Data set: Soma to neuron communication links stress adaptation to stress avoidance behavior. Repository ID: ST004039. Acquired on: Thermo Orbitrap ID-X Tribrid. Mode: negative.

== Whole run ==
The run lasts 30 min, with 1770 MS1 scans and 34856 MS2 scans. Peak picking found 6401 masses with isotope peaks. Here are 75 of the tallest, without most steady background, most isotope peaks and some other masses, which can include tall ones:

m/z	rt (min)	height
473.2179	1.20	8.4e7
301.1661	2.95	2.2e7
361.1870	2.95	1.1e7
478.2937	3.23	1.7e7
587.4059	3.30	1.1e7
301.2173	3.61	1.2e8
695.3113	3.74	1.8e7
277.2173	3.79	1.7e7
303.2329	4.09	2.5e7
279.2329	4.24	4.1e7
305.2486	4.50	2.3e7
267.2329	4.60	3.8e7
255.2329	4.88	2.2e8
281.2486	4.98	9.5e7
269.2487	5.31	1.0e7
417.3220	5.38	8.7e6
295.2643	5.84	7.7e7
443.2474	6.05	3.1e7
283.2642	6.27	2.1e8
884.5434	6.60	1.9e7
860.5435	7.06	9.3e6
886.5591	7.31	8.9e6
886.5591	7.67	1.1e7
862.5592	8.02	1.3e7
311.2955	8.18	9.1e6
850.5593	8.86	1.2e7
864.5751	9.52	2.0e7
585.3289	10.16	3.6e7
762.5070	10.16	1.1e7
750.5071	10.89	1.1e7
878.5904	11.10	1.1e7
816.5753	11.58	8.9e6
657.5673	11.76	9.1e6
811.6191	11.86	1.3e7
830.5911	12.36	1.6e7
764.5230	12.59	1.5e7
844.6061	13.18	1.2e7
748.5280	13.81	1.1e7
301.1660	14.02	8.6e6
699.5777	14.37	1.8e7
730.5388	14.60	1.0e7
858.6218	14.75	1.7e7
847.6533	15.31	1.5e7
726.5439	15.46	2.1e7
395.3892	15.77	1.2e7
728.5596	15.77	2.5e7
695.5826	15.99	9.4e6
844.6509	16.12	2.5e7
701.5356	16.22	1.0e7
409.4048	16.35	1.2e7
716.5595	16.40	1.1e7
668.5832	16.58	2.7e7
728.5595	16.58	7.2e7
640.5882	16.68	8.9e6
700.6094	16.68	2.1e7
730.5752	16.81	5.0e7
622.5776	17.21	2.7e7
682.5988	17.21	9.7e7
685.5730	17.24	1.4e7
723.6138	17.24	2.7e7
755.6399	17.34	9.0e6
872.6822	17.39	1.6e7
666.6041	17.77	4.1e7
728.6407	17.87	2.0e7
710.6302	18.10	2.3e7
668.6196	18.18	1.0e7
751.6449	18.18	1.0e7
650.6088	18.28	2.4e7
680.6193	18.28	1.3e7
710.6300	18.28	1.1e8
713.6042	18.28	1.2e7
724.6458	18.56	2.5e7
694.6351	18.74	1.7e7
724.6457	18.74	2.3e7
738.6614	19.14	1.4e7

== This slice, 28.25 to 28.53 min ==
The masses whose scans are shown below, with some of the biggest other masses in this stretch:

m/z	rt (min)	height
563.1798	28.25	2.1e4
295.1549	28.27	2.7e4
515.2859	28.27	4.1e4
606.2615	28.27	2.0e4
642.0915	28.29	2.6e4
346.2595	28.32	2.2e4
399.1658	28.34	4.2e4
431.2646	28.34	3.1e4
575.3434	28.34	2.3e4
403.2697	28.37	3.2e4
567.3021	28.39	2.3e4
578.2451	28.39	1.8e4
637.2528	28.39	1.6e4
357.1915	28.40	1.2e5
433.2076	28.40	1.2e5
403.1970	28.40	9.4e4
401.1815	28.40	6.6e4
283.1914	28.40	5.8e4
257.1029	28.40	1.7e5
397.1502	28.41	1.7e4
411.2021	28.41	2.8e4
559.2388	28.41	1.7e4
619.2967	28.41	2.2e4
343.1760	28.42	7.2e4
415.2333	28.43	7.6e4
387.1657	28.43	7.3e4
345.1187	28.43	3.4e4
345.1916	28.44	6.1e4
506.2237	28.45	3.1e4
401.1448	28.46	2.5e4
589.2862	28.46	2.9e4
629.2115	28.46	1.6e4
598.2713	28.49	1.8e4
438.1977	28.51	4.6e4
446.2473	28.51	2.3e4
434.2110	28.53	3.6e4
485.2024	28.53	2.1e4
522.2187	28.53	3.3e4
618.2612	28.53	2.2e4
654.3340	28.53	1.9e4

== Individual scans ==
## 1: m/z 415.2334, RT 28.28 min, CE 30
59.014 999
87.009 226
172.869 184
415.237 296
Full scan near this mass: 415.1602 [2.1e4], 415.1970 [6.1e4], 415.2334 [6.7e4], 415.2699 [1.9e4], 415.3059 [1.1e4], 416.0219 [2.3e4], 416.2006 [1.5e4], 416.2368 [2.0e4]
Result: Assigned ions: 87.009 C3H3O3-, 59.014 C2H3O2-. Composition C21H35O8-; not identified further.

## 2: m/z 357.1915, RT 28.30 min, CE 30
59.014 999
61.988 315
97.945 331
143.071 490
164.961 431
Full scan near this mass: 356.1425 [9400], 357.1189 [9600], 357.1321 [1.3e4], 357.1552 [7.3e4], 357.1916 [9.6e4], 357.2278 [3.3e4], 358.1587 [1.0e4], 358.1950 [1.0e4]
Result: Composition C18H29O7-; not identified further.

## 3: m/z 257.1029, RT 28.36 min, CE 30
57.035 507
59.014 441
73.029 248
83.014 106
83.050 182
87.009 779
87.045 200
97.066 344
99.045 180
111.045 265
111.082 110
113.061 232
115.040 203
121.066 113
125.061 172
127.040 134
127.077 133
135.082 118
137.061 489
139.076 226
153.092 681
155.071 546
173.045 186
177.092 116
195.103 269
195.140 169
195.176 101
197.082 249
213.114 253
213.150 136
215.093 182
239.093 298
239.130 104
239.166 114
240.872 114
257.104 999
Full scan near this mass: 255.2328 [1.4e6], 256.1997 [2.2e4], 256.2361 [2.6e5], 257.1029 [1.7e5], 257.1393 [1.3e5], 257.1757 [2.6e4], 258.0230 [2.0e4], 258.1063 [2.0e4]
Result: Peaks explained: 155.071 C8H11O3-, 153.092 C9H13O2-, 137.061 C8H9O2-, 87.009 C3H3O3-, 59.014 C2H3O2-, 57.035 C3H5O-. Composition C12H17O6-; not identified further.

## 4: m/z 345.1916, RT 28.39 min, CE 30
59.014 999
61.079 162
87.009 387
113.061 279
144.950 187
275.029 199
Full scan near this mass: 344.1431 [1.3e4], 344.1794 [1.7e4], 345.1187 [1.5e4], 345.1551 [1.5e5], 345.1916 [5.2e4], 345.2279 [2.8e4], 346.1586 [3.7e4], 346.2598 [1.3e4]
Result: Composition C17H29O7-; not identified further.

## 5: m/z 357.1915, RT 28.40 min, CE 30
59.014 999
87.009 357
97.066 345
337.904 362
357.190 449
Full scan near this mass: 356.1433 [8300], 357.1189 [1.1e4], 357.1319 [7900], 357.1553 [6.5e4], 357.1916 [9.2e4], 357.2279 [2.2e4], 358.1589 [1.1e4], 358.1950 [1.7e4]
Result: Peaks explained: 87.009 C3H3O3-, 59.014 C2H3O2-. Composition C18H29O7-; not identified further.

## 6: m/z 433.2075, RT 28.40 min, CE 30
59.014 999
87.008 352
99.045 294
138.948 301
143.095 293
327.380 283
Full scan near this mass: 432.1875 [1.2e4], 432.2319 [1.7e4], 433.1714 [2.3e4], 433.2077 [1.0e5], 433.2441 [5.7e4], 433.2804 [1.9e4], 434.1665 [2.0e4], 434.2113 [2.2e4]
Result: Fragment formulas: 87.008 C3H3O3-, 59.014 C2H3O2-. Composition C20H33O10-; not identified further.

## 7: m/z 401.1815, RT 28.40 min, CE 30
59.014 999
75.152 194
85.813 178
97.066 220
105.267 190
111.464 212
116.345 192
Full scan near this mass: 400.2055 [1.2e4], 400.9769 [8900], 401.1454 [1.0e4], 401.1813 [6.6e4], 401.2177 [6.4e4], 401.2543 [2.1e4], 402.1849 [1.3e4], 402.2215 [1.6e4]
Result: Composition C19H29O9-; not identified further. The spectrum may be mixed.

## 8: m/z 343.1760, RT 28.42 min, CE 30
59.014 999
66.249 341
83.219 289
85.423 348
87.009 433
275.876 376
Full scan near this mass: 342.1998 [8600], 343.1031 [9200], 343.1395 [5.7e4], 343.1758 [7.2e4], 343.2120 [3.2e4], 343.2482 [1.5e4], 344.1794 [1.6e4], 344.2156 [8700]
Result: Composition C17H27O7-; not identified further. The spectrum may be mixed.

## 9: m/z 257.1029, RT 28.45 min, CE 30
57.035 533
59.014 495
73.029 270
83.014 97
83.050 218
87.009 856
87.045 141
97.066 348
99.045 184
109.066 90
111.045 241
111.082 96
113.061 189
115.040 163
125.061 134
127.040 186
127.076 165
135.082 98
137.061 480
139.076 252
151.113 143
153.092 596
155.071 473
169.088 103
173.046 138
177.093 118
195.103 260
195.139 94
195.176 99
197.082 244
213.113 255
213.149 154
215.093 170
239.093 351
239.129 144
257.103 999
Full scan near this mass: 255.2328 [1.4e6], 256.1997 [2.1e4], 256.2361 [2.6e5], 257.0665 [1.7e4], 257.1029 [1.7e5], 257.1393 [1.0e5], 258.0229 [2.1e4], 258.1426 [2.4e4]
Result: Composition C12H17O6-; not identified further.

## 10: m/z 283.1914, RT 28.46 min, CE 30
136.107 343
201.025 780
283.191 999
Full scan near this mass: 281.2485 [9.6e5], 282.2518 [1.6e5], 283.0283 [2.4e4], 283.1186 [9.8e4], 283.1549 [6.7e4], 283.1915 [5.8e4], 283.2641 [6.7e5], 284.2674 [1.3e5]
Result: Composition C16H27O4-; not identified further. This scan alone may not settle the call. The spectrum may be mixed.

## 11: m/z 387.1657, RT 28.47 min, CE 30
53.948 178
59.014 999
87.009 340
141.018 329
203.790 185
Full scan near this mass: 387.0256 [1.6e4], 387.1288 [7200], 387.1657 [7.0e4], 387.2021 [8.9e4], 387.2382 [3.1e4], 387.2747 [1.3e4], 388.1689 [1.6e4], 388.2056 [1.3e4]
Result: Peaks explained: 87.009 C3H3O3-, 59.014 C2H3O2-. Composition C18H27O9-; not identified further.

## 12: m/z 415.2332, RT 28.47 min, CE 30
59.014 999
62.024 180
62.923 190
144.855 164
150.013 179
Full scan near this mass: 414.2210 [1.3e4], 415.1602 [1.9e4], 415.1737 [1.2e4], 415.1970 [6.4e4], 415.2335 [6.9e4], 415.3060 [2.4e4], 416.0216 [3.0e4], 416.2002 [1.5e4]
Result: Ion formula probably C21H35O8-. The spectrum may be mixed.

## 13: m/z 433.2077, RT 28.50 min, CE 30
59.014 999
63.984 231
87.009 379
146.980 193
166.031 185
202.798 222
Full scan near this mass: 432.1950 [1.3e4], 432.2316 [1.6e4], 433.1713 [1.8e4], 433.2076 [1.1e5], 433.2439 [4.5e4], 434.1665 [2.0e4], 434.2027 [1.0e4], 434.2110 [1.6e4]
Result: Composition C20H33O10-; not identified further. This scan alone may not settle the call.

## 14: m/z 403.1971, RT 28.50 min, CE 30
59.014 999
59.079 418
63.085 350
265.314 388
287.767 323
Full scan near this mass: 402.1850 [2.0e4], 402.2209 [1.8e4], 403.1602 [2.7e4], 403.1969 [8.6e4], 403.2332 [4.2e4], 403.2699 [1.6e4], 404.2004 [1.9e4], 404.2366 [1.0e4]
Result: Composition C19H31O9-; not identified further. This scan alone may not settle the call. Some main peaks are unassigned, so the spectrum may be mixed.

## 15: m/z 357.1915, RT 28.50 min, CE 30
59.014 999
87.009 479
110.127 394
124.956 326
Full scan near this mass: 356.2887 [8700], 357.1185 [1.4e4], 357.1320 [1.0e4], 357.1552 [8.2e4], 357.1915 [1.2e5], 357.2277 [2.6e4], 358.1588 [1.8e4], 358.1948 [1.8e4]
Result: Composition C18H29O7-; not identified further.

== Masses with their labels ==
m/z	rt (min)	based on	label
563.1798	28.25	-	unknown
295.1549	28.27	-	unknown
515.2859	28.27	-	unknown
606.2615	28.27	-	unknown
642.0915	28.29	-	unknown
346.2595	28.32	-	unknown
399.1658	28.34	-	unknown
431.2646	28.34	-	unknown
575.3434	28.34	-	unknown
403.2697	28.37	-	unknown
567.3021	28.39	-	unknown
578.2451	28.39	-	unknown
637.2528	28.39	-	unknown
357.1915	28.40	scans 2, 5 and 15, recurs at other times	C18H29O7- (perhaps background, or a peak's tail)
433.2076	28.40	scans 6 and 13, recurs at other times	C20H33O10- (perhaps background, or a peak's tail)
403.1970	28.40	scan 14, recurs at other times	probably C19H31O9- (the spectrum may be mixed) (perhaps background, or a peak's tail)
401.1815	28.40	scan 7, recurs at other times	C19H29O9- (the spectrum may be mixed) (perhaps background, or a peak's tail)
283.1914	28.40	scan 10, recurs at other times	probably C16H27O4- (the spectrum may be mixed) (perhaps background, or a peak's tail)
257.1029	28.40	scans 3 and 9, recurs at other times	C12H17O6- (perhaps background, or a peak's tail)
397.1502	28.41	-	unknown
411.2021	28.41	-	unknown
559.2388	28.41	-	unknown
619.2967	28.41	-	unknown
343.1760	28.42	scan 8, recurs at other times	C17H27O7- (the spectrum may be mixed) (perhaps background, or a peak's tail)
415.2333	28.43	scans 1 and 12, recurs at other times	C21H35O8- (perhaps background, or a peak's tail)
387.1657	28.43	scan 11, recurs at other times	C18H27O9- (perhaps background, or a peak's tail)
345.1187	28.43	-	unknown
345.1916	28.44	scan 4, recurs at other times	C17H29O7- (perhaps background, or a peak's tail)
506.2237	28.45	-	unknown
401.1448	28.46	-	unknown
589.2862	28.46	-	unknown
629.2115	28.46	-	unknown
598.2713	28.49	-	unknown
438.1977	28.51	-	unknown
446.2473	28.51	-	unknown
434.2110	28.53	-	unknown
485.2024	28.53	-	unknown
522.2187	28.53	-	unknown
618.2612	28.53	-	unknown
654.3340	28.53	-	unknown